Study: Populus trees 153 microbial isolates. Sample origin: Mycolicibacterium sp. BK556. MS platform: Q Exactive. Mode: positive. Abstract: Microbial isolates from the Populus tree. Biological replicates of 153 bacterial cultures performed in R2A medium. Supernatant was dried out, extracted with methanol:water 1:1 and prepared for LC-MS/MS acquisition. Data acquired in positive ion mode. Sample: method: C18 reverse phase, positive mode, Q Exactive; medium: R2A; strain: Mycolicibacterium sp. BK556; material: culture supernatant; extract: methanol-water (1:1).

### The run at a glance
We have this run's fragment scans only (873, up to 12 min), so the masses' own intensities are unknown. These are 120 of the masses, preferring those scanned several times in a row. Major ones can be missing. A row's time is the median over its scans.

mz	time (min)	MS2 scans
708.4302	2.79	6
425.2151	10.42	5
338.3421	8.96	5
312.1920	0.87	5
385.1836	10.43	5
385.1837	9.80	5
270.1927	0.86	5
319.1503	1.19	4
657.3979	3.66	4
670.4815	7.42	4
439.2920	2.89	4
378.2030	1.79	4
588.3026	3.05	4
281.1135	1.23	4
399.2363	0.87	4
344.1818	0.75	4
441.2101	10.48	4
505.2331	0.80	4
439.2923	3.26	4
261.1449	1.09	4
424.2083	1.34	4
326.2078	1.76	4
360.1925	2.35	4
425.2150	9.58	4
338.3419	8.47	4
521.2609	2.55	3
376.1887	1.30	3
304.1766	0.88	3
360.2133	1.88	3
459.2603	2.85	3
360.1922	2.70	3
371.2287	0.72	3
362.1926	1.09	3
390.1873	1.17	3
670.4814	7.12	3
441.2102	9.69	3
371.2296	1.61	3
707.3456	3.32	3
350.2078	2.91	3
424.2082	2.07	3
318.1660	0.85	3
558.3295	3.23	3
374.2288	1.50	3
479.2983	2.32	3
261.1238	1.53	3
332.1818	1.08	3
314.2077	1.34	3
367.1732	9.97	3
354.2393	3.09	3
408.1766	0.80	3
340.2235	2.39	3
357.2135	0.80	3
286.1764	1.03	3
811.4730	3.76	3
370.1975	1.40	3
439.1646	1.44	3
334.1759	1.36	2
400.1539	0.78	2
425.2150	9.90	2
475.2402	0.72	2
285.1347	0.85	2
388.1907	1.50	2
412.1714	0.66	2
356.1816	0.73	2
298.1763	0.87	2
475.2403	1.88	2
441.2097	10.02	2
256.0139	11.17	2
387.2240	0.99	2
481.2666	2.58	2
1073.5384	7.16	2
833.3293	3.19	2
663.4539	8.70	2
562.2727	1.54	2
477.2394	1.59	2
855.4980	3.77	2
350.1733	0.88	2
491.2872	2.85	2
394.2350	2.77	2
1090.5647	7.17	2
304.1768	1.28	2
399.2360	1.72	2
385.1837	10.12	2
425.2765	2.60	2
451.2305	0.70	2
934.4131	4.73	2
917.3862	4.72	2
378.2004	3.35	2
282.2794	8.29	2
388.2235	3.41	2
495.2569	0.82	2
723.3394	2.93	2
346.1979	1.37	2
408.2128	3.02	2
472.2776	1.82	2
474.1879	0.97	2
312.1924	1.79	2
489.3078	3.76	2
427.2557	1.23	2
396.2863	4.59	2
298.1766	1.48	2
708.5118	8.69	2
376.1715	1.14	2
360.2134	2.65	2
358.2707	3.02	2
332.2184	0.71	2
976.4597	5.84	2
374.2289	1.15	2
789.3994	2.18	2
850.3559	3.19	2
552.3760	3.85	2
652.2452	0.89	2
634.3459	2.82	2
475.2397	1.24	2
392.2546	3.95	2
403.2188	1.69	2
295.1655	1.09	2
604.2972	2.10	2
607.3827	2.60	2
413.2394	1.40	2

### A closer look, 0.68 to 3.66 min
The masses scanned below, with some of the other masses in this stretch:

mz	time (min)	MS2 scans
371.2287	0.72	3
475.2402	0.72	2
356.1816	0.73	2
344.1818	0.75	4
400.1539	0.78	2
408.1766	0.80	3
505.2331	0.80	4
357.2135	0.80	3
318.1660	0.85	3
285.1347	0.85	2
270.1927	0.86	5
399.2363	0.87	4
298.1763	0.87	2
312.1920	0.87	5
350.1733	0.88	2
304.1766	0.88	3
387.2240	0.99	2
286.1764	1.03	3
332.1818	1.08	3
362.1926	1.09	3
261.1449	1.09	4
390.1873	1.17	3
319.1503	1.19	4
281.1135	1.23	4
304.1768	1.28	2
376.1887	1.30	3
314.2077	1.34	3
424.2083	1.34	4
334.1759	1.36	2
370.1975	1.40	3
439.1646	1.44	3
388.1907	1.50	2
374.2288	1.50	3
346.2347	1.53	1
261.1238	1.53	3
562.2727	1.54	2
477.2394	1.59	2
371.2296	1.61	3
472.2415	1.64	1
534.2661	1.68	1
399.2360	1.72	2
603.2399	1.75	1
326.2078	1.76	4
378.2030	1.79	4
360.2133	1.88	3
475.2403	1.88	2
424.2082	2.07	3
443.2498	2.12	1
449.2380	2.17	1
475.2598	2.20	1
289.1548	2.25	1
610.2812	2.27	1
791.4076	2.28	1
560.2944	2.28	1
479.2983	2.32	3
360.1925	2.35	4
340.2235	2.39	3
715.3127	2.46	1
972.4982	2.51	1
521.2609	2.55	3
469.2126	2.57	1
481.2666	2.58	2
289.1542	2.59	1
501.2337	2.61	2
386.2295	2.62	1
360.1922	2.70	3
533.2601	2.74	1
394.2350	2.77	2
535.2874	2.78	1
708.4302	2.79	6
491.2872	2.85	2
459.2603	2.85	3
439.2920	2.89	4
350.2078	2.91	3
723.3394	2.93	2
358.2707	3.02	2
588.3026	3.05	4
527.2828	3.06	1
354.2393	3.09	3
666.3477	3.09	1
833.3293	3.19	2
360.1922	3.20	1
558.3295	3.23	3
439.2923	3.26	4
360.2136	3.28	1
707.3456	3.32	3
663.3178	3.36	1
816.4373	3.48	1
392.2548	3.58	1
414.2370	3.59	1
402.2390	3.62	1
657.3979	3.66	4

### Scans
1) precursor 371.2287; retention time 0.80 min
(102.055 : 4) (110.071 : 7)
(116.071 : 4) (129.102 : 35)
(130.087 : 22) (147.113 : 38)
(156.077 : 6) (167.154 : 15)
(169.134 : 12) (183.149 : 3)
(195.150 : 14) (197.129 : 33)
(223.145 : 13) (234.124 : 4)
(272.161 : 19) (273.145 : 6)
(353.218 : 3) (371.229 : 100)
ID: Ion C17H31N4O5+, likely [M+H]+ of C17H30N4O5; structure open. A better scan would help confirm this.
Annotated peaks: 371.229 = C17H31N4O5+ precursor | 353.218 = C17H29N4O4+ (H2O lost) | 273.145 = C12H21N2O5+ (C5H10N2 lost) | 272.161 = C12H22N3O4+ (C5H9NO lost) | 223.145 = C12H19N2O2+ (C5H12N2O3 lost) | 197.129 = C10H17N2O2+ (C7H14N2O3 lost) | 195.150 = C11H19N2O+ (C6H12N2O4 lost) | 183.149 = C10H19N2O+ (C7H12N2O4 lost) | 169.134 = C9H17N2O+ | 167.154 = C10H19N2+ | 156.077 = C6H10N3O2+ | 147.113 = C6H15N2O2+ | 130.087 = C6H12NO2+ | 116.071 = C5H10NO2+ | 110.071 = C5H8N3+ | 102.055 = C4H8NO2+

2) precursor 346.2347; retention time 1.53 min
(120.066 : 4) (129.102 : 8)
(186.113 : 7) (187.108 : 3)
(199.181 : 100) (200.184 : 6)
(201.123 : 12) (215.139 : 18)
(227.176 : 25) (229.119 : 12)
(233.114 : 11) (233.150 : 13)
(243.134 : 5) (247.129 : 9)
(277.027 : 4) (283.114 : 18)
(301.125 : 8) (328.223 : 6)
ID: Tentatively Leu-Thr-Ile, CCC(C)C(NC(=O)C(NC(=O)C(N)CC(C)C)C(C)O)C(=O)O or a related isomer (C16H31N3O5, [M+H]+).
Annotated peaks: 328.223 = C16H30N3O4+ (H2O lost) | 247.129 = C10H19N2O5+ (C6H13N lost) | 243.134 = C11H19N2O4+ (C5H13NO lost) | 233.150 = C10H21N2O4+ (C6H11NO lost) | 233.114 = C9H17N2O5+ (C7H15N lost) | 229.119 = C10H17N2O4+ (C6H15NO lost) | 227.176 = C12H23N2O2+ (C4H9NO3 lost) | 215.139 = C10H19N2O3+ (C6H13NO2 lost) | 201.123 = C9H17N2O3+ (C7H15NO2 lost) | 199.181 = C11H23N2O+ (C5H9NO4 lost) | 186.113 = C9H16NO3+ (C7H16N2O2 lost)

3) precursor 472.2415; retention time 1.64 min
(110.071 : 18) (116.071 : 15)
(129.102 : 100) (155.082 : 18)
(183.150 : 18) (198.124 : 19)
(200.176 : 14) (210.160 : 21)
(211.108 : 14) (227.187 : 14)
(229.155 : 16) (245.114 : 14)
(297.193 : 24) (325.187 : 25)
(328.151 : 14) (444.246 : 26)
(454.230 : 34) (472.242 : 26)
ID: Best ion formula, uncertain: C20H34N5O8+. A better scan would help confirm this.
Annotated peaks: 472.242 = C20H34N5O8+ precursor | 454.230 = C20H32N5O7+ (H2O lost) | 444.246 = C19H34N5O7+ (CO lost) | 328.151 = C14H22N3O6+ (C6H12N2O2 lost) | 325.187 = C15H25N4O4+ (C5H9NO4 lost) | 297.193 = C14H25N4O3+ (C6H9NO5 lost) | 245.114 = C10H17N2O5+ | 229.155 = C11H21N2O3+ | 227.187 = C11H23N4O+ | 211.108 = C10H15N2O3+ | 210.160 = C11H20N3O+ | 200.176 = C10H22N3O+ | 198.124 = C9H16N3O2+ | 183.150 = C10H19N2O+ | 155.082 = C7H11N2O2+ | 116.071 = C5H10NO2+ | 110.071 = C5H8N3+

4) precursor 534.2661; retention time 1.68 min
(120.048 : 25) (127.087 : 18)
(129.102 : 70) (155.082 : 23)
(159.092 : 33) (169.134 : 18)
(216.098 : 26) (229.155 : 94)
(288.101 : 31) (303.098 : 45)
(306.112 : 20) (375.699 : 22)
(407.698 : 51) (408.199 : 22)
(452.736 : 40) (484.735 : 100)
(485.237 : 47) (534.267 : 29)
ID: Best ion formula, uncertain: C23H40N3O11+. Another ion of the same compound would help confirm this.
Annotated peaks: 534.267 = C23H40N3O11+ precursor | 485.237 = C22H35N3O9+• | 288.101 = C19H14NO2+ | 229.155 = C11H21N2O3+ | 216.098 = C8H14N3O4+ | 169.134 = C9H17N2O+ | 159.092 = C10H11N2+ | 155.082 = C7H11N2O2+ | 127.087 = C6H11N2O+

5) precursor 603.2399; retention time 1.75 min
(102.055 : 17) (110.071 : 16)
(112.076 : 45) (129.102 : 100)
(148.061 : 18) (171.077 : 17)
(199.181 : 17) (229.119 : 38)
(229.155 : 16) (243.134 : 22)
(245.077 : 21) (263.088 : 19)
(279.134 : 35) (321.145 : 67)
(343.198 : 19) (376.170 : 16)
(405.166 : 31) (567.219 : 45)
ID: Losses from the precursor: 2 H2O to 567.219, C12H20O10 to 279.134. By mass alone: 171.077 C7H11N2O3+, 148.061 C5H10NO4+, 112.076 C6H10NO+, 110.071 C5H8N3+, 102.055 C4H8NO2+. Tentative formulas, best first: C26H39N2O14+, score 0.45.

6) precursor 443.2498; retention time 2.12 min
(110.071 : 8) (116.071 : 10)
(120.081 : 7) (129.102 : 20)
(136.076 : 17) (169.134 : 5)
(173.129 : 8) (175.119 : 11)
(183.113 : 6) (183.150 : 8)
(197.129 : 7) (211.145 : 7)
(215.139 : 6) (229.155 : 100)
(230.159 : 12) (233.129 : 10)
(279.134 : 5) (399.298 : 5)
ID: Ion C20H35N4O7+, likely [M+H]+ of C20H34N4O7; structure open. A better scan would help confirm this.
Annotated peaks: 279.134 = C14H19N2O4+ (C6H16N2O3 lost) | 233.129 = C13H17N2O2+ | 229.155 = C11H21N2O3+ | 215.139 = C10H19N2O3+ | 211.145 = C11H19N2O2+ | 197.129 = C10H17N2O2+ | 183.150 = C10H19N2O+ | 183.113 = C9H15N2O2+ | 175.119 = C6H15N4O2+ | 173.129 = C8H17N2O2+ | 169.134 = C9H17N2O+ | 136.076 = C8H10NO+ | 116.071 = C5H10NO2+ | 110.071 = C5H8N3+

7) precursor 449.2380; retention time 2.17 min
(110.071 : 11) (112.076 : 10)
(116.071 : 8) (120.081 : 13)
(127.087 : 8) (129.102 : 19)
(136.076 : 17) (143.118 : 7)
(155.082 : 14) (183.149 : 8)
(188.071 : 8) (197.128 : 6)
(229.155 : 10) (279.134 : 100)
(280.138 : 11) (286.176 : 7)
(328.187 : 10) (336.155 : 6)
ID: Best ion formula, uncertain: C22H33N4O6+. Another ion of the same compound would help confirm this.
Annotated peaks: 336.155 = C16H22N3O5+ (C6H11NO lost) | 328.187 = C15H26N3O5+ (C7H7NO lost) | 286.176 = C13H24N3O4+ (C9H9NO2 lost) | 279.134 = C14H19N2O4+ (C8H14N2O2 lost) | 229.155 = C11H21N2O3+ | 197.128 = C10H17N2O2+ | 188.071 = C11H10NO2+ | 183.149 = C10H19N2O+ | 155.082 = C7H11N2O2+ | 143.118 = C7H15N2O+ | 136.076 = C8H10NO+ | 127.087 = C6H11N2O+ | 116.071 = C5H10NO2+ | 112.076 = C6H10NO+ | 110.071 = C5H8N3+

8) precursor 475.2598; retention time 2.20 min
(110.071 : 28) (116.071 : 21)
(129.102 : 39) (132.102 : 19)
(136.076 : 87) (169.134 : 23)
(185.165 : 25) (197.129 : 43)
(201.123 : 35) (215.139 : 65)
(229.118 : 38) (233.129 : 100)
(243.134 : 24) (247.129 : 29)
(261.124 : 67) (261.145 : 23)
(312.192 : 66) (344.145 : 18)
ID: By mass alone: 169.134 C9H17N2O+, 136.076 C8H10NO+, 132.102 C6H14NO2+, 116.071 C5H10NO2+, 110.071 C5H8N3+.

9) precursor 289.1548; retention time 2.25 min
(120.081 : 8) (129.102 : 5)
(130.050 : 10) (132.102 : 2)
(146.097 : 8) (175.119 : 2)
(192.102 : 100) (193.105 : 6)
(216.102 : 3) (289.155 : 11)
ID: Ion C16H21N2O3+, likely [M+H]+ of C16H20N2O3; structure open. A better scan would help confirm this.
Annotated peaks: 289.155 = C16H21N2O3+ precursor | 192.102 = C11H14NO2+ (C5H7NO lost) | 146.097 = C10H12N+ (C6H9NO3 lost) | 130.050 = C5H8NO3+ (C11H13N lost)

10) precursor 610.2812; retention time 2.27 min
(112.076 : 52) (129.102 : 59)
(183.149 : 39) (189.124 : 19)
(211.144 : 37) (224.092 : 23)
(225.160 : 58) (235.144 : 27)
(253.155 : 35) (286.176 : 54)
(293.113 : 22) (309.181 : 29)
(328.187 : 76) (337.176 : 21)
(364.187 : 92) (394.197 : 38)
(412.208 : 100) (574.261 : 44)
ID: Losses from the precursor: 2 H2O to 574.261, C12H20O10 to 286.176. By mass alone: 112.076 C6H10NO+.

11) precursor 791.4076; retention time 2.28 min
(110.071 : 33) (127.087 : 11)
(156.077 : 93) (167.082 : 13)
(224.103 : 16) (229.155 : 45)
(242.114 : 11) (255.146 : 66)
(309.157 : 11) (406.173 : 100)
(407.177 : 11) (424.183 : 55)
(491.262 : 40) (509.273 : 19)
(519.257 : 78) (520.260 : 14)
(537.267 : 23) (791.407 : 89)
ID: By mass alone: 167.082 C8H11N2O2+, 156.077 C6H10N3O2+, 127.087 C6H11N2O+, 110.071 C5H8N3+.

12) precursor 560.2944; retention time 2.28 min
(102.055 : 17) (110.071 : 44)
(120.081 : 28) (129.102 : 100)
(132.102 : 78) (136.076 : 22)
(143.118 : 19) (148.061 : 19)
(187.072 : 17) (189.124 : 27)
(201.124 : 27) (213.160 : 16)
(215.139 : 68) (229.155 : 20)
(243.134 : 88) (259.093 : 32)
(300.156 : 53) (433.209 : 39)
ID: Ion C24H42N5O10+, likely [M+H]+ of C24H41N5O10; structure open.
Annotated peaks: 300.156 = C13H22N3O5+ | 259.093 = C10H15N2O6+ | 243.134 = C11H19N2O4+ | 229.155 = C11H21N2O3+ | 215.139 = C10H19N2O3+ | 213.160 = C11H21N2O2+ | 201.124 = C9H17N2O3+ | 189.124 = C8H17N2O3+ | 187.072 = C7H11N2O4+ | 148.061 = C5H10NO4+ | 143.118 = C7H15N2O+ | 136.076 = C8H10NO+ | 132.102 = C6H14NO2+ | 110.071 = C5H8N3+ | 102.055 = C4H8NO2+

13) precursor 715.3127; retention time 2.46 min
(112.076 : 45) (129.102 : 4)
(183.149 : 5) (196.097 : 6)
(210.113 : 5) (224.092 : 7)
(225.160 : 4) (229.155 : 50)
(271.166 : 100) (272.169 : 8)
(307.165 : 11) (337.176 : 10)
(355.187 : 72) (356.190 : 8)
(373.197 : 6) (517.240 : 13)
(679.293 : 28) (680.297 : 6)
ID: Losses from the precursor: 2 H2O to 679.293. By mass alone: 112.076 C6H10NO+.

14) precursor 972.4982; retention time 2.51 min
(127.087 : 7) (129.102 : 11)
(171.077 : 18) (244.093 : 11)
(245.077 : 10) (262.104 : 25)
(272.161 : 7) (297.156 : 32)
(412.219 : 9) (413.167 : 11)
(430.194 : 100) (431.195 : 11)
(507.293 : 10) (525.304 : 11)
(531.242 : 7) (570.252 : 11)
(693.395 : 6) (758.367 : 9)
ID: By mass alone: 171.077 C7H11N2O3+, 127.087 C6H11N2O+.

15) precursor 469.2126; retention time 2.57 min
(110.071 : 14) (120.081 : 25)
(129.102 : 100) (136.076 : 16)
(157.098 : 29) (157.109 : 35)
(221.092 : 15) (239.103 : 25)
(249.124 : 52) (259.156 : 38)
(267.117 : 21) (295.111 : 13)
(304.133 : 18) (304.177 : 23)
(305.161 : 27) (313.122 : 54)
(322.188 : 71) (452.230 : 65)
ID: By mass alone: 157.109 C6H13N4O+, 157.098 C7H13N2O2+, 136.076 C8H10NO+, 110.071 C5H8N3+.

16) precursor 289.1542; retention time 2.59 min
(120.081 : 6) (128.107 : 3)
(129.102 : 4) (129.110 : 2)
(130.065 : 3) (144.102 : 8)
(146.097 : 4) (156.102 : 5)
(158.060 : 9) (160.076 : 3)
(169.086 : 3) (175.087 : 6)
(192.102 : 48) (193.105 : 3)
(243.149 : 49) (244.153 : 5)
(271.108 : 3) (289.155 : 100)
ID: Ion C16H21N2O3+, likely [M+H]+ of C16H20N2O3; structure open.
Annotated peaks: 289.155 = C16H21N2O3+ precursor | 243.149 = C15H19N2O+ (CH2O2 lost) | 192.102 = C11H14NO2+ (C5H7NO lost) | 175.087 = C10H11N2O+ (C6H10O2 lost) | 169.086 = C9H13O3+ (C7H8N2 lost) | 160.076 = C10H10NO+ (C6H11NO2 lost) | 158.060 = C10H8NO+ (C6H13NO2 lost) | 156.102 = C8H14NO2+ (C8H7NO lost) | 146.097 = C10H12N+ (C6H9NO3 lost) | 144.102 = C7H14NO2+ (C9H7NO lost) | 130.065 = C9H8N+ (C7H13NO3 lost) | 128.107 = C7H14NO+ (C9H7NO2 lost)

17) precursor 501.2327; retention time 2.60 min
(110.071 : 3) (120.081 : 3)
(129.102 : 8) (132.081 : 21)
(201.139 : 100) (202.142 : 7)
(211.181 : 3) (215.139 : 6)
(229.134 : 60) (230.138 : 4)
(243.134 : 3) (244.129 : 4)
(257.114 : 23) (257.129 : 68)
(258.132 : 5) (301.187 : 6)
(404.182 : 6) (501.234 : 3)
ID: Ion C23H34N4NaO7+, likely [M+Na]+ of C23H34N4O7; structure open. Another ion of the same compound would help confirm this.
Annotated peaks: 501.234 = C23H34N4NaO7+ precursor | 404.182 = C20H26N3O6+ (C3H8NNaO lost) | 301.187 = C13H25N4O4+ | 257.129 = C15H17N2O2+ | 257.114 = C11H17N2O5+ | 229.134 = C14H17N2O+ | 215.139 = C10H19N2O3+ | 201.139 = C13H17N2+ | 132.081 = C9H10N+

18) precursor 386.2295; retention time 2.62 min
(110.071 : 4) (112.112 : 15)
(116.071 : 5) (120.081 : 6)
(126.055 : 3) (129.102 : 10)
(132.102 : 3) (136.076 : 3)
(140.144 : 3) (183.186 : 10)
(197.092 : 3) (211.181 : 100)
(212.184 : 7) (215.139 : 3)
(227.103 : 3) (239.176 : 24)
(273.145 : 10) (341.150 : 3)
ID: By mass alone: 112.112 C7H14N+. Tentative formulas, best first: C18H32N3O6+, score 0.10.

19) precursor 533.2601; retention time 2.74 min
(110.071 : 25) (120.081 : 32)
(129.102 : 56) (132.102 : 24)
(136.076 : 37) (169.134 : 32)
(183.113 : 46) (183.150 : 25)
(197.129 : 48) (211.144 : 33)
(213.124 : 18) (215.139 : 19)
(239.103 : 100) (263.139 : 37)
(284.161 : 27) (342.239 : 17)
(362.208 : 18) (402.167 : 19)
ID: Ion C26H37N4O8+, likely [M+H]+ of C26H36N4O8; structure open.
Annotated peaks: 402.167 = C20H24N3O6+ (C6H13NO2 lost) | 362.208 = C19H28N3O4+ (C7H9NO4 lost) | 342.239 = C17H32N3O4+ (C9H5NO4 lost) | 284.161 = C13H22N3O4+ | 263.139 = C14H19N2O3+ | 239.103 = C11H15N2O4+ | 215.139 = C10H19N2O3+ | 213.124 = C10H17N2O3+ | 211.144 = C11H19N2O2+ | 197.129 = C10H17N2O2+ | 183.150 = C10H19N2O+ | 183.113 = C9H15N2O2+ | 169.134 = C9H17N2O+ | 136.076 = C8H10NO+ | 132.102 = C6H14NO2+ | 110.071 = C5H8N3+

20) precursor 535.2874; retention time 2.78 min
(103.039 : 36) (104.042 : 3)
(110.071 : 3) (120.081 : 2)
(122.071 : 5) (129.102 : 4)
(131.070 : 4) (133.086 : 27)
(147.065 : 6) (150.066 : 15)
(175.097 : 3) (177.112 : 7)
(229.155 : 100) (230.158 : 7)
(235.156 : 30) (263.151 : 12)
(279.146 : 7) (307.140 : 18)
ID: By mass alone: 147.065 C6H11O4+, 133.086 C6H13O3+, 103.039 C4H7O3+.

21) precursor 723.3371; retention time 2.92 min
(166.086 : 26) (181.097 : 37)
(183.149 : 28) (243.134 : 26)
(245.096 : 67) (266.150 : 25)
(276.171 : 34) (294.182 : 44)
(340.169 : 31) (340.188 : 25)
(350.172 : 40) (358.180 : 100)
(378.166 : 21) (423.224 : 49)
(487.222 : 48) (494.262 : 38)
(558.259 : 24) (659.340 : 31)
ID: Ion C33H51N6O10S+, likely [M+H]+ of C33H50N6O10S; structure open.
Annotated peaks: 659.340 = C32H47N6O9+ (CH4OS lost) | 487.222 = C21H35N4O7S+ | 350.172 = C17H24N3O5+ | 340.188 = C16H26N3O5+ | 294.182 = C15H24N3O3+ | 276.171 = C15H22N3O2+ | 266.150 = C13H20N3O3+ | 243.134 = C11H19N2O4+ | 183.149 = C10H19N2O+ | 181.097 = C9H13N2O2+ | 166.086 = C9H12NO2+

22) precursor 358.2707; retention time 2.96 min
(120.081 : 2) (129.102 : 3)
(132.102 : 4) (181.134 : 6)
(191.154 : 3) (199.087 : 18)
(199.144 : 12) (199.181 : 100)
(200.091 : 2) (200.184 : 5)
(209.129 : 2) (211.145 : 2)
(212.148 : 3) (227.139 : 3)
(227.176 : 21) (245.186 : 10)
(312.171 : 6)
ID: Ion C18H36N3O4+, likely [M+H]+ of C18H35N3O4; structure open.
Ranked candidates for C18H35N3O4 [M+H]+: Leu-leu-leu, CC(C)CC(N)C(=O)NC(CC(C)C)C(=O)NC(CC(C)C)C(=O)O (17%) | Ile-Ile-Ile, CCC(C)C(N)C(=O)NC(C(=O)NC(C(=O)O)C(C)CC)C(C)CC (3%) | other (80%)
Annotated peaks: 245.186 = C12H25N2O3+ (C6H11NO lost) | 227.176 = C12H23N2O2+ (C6H13NO2 lost) | 199.181 = C11H23N2O+ (C7H13NO3 lost) | 199.144 = C10H19N2O2+ (C8H17NO2 lost) | 181.134 = C10H17N2O+ (C8H19NO3 lost)

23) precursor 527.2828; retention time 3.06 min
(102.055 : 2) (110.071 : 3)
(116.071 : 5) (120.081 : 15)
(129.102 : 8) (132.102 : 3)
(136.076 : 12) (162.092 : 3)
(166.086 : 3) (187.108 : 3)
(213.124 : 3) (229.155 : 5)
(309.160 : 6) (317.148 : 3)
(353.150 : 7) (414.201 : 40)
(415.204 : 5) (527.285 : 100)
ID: Best ion formula, uncertain: C26H40N4NaO6+. Another ion of the same compound would help confirm this.
Annotated peaks: 527.285 = C26H40N4NaO6+ precursor | 414.201 = C20H29N3NaO5+ (C6H11NO lost) | 317.148 = C15H22N2NaO4+ | 309.160 = C19H21N2O2+ | 229.155 = C11H21N2O3+ | 213.124 = C10H17N2O3+ | 187.108 = C8H15N2O3+ | 166.086 = C9H12NO2+ | 162.092 = C10H12NO+ | 136.076 = C8H10NO+ | 132.102 = C6H14NO2+ | 116.071 = C5H10NO2+ | 110.071 = C5H8N3+ | 102.055 = C4H8NO2+

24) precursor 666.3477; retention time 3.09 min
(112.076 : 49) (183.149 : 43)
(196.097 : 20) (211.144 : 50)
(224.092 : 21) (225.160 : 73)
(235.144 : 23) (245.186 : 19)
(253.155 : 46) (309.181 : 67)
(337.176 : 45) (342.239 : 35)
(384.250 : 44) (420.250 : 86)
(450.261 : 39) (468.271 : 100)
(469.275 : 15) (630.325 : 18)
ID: By mass alone: 112.076 C6H10NO+.

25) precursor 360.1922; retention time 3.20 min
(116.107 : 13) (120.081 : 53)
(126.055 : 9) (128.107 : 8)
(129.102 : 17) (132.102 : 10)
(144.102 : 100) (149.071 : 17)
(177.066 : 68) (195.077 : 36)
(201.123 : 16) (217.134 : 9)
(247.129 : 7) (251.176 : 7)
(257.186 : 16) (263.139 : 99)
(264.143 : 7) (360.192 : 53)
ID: Ion C19H26N3O4+, likely [M+H]+ of C19H25N3O4; structure open. Class: Polypeptides. A better scan would help confirm this.
Ranked candidates for C19H25N3O4 [M+H]+: Pro-Pro-Phe, O=C(O)C(Cc1ccccc1)NC(=O)C1CCCN1C(=O)C1CCCN1 (45%) | other (55%)
Annotated peaks: 360.192 = C19H26N3O4+ precursor | 263.139 = C14H19N2O3+ (C5H7NO lost) | 251.176 = C14H23N2O2+ (C5H3NO2 lost) | 217.134 = C13H17N2O+ (C6H9NO3 lost) | 201.123 = C9H17N2O3+ (C10H9NO lost) | 195.077 = C9H11N2O3+ (C10H15NO lost) | 177.066 = C9H9N2O2+ (C10H17NO2 lost) | 149.071 = C8H9N2O+ | 144.102 = C7H14NO2+ | 132.102 = C6H14NO2+ | 128.107 = C7H14NO+ | 126.055 = C6H8NO2+ | 116.107 = C6H14NO+

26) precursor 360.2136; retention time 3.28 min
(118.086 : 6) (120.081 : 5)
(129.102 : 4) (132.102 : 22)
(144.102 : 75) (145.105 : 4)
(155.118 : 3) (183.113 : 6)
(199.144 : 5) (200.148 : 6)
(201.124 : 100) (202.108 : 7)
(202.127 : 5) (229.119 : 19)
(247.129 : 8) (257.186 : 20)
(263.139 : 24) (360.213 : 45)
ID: Ion C16H30N3O6+, likely [M+H]+ of C16H29N3O6; structure open.
Annotated peaks: 360.213 = C16H30N3O6+ precursor | 263.139 = C14H19N2O3+ | 257.186 = C13H25N2O3+ (C3H5NO3 lost) | 247.129 = C10H19N2O5+ (C6H11NO lost) | 229.119 = C10H17N2O4+ (C6H13NO2 lost) | 202.108 = C9H16NO4+ (C7H14N2O2 lost) | 201.124 = C9H17N2O3+ (C7H13NO3 lost) | 199.144 = C10H19N2O2+ (C6H11NO4 lost) | 183.113 = C9H15N2O2+ (C7H15NO4 lost) | 144.102 = C7H14NO2+ | 132.102 = C6H14NO2+ | 118.086 = C5H12NO2+

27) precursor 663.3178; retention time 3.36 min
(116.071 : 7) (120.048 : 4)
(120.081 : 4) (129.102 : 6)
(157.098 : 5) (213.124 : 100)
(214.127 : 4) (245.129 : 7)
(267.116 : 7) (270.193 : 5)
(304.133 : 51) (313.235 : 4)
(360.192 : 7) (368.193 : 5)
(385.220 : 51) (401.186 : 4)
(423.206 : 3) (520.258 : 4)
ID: By mass alone: 116.071 C5H10NO2+.

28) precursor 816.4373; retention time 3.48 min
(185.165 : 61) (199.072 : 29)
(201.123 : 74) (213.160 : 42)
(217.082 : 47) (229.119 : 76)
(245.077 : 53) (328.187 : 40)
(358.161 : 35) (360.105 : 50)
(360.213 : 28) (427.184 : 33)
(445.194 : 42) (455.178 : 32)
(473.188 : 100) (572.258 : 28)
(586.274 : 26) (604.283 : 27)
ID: Ion C36H62N7O14+, likely [M+H]+ of C36H61N7O14; structure open.
Annotated peaks: 604.283 = C25H42N5O12+ | 586.274 = C25H40N5O11+ | 572.258 = C24H38N5O11+ | 360.213 = C16H30N3O6+ | 358.161 = C15H24N3O7+ | 245.077 = C9H13N2O6+ | 229.119 = C10H17N2O4+ | 217.082 = C8H13N2O5+ | 213.160 = C11H21N2O2+ | 201.123 = C9H17N2O3+ | 199.072 = C8H11N2O4+ | 185.165 = C10H21N2O+

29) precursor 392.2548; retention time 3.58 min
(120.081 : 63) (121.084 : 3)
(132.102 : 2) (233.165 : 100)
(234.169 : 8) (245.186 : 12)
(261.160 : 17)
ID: Tentatively Phe-Leu-Leu, CC(C)CC(NC(=O)C(CC(C)C)NC(=O)C(N)Cc1ccccc1)C(=O)O or a related isomer (C21H33N3O4, [M+H]+). Class: Polypeptides.
Ranked candidates for C21H33N3O4 [M+H]+: Phe-Leu-Leu, CC(C)CC(NC(=O)C(CC(C)C)NC(=O)C(N)Cc1ccccc1)C(=O)O (34%) | Phe-Leu-Ile, CCC(C)C(NC(=O)C(CC(C)C)NC(=O)C(N)Cc1ccccc1)C(=O)O (14%) | Phe-Ile-Leu, CCC(C)C(NC(=O)C(N)Cc1ccccc1)C(=O)NC(CC(C)C)C(=O)O (8%) | Phe-Ile-Ile, CCC(C)C(NC(=O)C(NC(=O)C(N)Cc1ccccc1)C(C)CC)C(=O)O (5%) | other (39%)
Annotated peaks: 261.160 = C15H21N2O2+ (C6H13NO2 lost) | 245.186 = C12H25N2O3+ (C9H9NO lost) | 233.165 = C14H21N2O+ (C7H13NO3 lost)

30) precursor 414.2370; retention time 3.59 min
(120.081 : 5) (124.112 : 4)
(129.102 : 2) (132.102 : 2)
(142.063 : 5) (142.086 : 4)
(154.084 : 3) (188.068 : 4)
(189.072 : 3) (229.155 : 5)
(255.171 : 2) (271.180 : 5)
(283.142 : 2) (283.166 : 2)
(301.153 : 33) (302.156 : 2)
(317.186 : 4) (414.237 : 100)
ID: Elutes with scan 29, and the two masses fit one molecule, C21H33N3O4, as [M+H]+ there and [M+Na]+ here. Tentatively Phe-Leu-Leu, CC(C)CC(NC(=O)C(CC(C)C)NC(=O)C(N)Cc1ccccc1)C(=O)O or a related isomer (C21H33N3O4, [M+Na]+). Class: Polypeptides. Another ion of the same compound would help confirm this.
Annotated peaks: 414.237 = C21H33N3NaO4+ precursor | 317.186 = C18H25N2O3+ (C3H8NNaO lost) | 301.153 = C15H22N2NaO3+ (C6H11NO lost) | 283.166 = C14H23N2O4+ (C7H10NNa lost) | 283.142 = C15H20N2NaO2+ (C6H13NO2 lost) | 271.180 = C17H23N2O+ (C4H10NNaO3 lost) | 255.171 = C13H23N2O3+ (C8H10NNaO lost) | 229.155 = C11H21N2O3+ (C10H12NNaO lost) | 188.068 = C9H11NNaO2+ | 154.084 = C6H13NNaO2+ | 142.086 = C7H12NO2+ | 142.063 = C8H9NNa+ | 132.102 = C6H14NO2+ | 124.112 = C8H14N+

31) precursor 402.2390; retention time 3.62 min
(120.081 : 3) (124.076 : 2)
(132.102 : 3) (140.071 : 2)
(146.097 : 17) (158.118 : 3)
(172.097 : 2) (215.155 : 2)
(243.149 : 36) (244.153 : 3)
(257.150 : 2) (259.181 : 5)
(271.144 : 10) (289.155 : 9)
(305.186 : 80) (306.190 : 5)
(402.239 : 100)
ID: Tentative formulas, best first: C22H32N3O4+, score 0.63. If right, neutral C22H31N3O4, [M+H]+. Assuming C22H32N3O4+: peaks explained: 305.186 C17H25N2O3+, 289.155 C16H21N2O3+, 271.144 C16H19N2O2+, 259.181 C16H23N2O+, 243.149 C15H19N2O+, 158.118 C8H16NO2+, 146.097 C10H12N+.

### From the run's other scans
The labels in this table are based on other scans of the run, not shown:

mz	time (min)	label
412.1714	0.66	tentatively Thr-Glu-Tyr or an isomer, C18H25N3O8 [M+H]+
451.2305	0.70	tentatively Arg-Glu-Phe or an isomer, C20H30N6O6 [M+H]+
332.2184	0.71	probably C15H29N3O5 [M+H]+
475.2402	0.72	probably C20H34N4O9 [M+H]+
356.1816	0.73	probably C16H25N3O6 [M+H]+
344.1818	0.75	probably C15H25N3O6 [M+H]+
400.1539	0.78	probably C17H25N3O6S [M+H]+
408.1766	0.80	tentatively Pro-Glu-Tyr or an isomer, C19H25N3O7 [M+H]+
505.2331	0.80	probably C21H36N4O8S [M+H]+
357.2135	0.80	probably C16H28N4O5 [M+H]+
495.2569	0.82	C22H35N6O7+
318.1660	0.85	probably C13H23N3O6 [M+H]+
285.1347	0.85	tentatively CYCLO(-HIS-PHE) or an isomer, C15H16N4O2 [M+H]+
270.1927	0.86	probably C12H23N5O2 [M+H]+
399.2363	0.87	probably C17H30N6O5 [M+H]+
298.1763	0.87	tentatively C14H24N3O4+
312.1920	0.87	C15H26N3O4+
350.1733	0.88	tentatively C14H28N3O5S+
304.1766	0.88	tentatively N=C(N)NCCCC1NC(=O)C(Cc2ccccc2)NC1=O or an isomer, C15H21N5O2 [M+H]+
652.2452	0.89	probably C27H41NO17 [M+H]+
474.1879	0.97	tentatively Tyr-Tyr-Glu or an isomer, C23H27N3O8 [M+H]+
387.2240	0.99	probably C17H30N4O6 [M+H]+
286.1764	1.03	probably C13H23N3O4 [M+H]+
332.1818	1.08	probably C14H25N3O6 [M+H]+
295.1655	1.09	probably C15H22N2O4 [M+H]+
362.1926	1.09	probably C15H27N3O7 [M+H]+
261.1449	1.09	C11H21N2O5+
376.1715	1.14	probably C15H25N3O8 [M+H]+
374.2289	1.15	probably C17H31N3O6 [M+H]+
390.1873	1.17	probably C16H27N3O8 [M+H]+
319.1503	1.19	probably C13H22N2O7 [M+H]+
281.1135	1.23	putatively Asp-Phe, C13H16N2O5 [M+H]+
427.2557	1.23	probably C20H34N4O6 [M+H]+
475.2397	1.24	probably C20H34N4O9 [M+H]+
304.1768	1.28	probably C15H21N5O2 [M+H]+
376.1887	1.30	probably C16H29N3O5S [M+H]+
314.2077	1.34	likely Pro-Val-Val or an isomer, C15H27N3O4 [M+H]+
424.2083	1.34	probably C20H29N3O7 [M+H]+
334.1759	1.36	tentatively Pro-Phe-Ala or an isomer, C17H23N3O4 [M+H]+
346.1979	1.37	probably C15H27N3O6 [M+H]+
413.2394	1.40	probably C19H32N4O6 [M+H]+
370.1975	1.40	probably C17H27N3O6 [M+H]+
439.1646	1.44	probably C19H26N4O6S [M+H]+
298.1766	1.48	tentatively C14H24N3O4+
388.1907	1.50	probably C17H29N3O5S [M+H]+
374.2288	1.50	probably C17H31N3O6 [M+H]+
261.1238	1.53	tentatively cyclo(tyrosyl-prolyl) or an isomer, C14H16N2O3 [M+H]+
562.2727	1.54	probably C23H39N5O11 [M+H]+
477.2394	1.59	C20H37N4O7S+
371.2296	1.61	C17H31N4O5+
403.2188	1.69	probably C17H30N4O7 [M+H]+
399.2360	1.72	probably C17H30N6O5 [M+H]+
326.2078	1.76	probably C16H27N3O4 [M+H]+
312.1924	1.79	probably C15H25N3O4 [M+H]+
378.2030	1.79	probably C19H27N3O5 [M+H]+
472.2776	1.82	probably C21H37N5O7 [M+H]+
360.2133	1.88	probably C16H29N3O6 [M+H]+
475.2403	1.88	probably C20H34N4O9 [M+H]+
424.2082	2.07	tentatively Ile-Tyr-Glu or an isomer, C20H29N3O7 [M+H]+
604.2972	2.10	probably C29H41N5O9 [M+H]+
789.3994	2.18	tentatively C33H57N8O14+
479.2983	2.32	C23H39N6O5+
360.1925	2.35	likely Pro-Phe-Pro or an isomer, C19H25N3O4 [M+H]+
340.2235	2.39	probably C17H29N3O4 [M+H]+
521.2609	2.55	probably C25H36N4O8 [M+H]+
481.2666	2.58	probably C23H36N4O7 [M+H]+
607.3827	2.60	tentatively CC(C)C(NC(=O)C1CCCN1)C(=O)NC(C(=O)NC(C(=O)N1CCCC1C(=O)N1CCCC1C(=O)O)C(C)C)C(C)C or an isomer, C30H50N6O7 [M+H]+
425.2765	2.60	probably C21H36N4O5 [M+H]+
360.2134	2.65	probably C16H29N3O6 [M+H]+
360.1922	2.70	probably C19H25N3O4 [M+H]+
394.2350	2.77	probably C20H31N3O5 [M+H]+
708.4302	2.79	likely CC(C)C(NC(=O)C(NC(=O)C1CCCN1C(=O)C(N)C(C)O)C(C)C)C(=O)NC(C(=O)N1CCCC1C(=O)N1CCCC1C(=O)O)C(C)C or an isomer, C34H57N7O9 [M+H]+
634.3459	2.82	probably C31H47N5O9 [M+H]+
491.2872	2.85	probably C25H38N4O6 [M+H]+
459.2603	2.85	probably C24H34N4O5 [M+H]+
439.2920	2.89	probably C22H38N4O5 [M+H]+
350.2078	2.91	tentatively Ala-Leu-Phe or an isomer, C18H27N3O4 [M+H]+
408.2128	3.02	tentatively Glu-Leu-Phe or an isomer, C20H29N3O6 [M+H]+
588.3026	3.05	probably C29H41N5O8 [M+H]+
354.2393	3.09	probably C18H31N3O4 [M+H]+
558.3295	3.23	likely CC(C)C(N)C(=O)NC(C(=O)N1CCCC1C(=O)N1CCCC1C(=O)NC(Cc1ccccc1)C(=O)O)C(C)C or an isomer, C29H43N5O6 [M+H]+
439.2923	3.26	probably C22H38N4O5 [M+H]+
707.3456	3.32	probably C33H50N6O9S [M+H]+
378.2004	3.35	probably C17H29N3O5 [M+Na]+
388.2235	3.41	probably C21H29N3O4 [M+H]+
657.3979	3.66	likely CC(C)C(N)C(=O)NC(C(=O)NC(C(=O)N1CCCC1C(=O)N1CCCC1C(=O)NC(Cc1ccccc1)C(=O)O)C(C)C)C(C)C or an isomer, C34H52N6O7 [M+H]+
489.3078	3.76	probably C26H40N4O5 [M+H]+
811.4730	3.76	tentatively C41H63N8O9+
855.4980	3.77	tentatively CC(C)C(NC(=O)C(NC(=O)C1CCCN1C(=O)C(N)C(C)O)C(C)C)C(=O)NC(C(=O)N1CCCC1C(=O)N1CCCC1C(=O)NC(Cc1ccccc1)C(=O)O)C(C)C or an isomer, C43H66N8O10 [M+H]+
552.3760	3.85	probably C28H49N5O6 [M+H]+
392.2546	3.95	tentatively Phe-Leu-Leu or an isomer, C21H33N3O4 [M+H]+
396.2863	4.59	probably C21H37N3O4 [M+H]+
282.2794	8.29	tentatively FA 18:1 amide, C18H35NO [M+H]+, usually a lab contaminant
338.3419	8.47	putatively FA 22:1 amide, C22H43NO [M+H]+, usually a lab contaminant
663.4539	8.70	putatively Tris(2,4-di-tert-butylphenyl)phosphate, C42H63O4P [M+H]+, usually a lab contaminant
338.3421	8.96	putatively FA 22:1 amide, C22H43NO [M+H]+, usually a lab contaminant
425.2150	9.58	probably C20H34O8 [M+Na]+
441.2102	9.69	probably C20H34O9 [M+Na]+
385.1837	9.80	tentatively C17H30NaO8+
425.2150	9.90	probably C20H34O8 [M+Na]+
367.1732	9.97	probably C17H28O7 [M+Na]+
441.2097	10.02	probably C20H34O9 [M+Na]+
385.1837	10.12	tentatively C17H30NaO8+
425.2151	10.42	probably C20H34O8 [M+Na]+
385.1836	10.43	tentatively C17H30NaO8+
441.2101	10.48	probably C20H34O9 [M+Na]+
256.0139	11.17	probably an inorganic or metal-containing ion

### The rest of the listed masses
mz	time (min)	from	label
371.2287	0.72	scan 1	probably C17H30N4O5 [M+H]+
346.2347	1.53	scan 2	tentatively Leu-Thr-Ile or an isomer, C16H31N3O5 [M+H]+
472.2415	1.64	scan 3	tentatively C20H34N5O8+
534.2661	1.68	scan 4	tentatively C23H40N3O11+
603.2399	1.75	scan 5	not assigned
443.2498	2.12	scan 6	probably C20H34N4O7 [M+H]+
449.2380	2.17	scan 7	tentatively C22H33N4O6+
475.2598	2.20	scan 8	not assigned
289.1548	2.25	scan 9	probably C16H20N2O3 [M+H]+
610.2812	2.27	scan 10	not assigned
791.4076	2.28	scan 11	not assigned
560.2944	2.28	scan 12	probably C24H41N5O10 [M+H]+
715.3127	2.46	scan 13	not assigned
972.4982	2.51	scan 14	not assigned
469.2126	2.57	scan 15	not assigned
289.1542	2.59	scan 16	probably C16H20N2O3 [M+H]+
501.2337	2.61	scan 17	probably C23H34N4O7 [M+Na]+
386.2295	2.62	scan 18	not assigned
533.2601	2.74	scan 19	probably C26H36N4O8 [M+H]+
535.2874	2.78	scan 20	not assigned
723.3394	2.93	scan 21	probably C33H50N6O10S [M+H]+
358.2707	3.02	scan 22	probably C18H35N3O4 [M+H]+
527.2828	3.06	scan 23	tentatively C26H40N4NaO6+
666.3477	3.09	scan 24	not assigned
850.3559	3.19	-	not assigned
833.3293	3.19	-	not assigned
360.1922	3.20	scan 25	probably C19H25N3O4 [M+H]+
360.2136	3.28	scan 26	probably C16H29N3O6 [M+H]+
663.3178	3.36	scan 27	not assigned
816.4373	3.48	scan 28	probably C36H61N7O14 [M+H]+
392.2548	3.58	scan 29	tentatively Phe-Leu-Leu or an isomer, C21H33N3O4 [M+H]+
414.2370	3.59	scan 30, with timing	probably [M+Na]+ of the molecule that gives 392.2548 (tentatively Phe-Leu-Leu or an isomer)
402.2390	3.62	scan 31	not assigned
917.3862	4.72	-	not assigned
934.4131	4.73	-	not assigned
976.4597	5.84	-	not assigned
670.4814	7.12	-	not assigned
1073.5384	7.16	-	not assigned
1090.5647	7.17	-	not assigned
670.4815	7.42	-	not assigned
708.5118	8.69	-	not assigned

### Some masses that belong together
- At 3.58 min, 2 masses probably come from one molecule, tentatively Phe-Leu-Leu or an isomer (C21H33N3O4): 392.2548 [M+H]+ and 414.2370 [M+Na]+.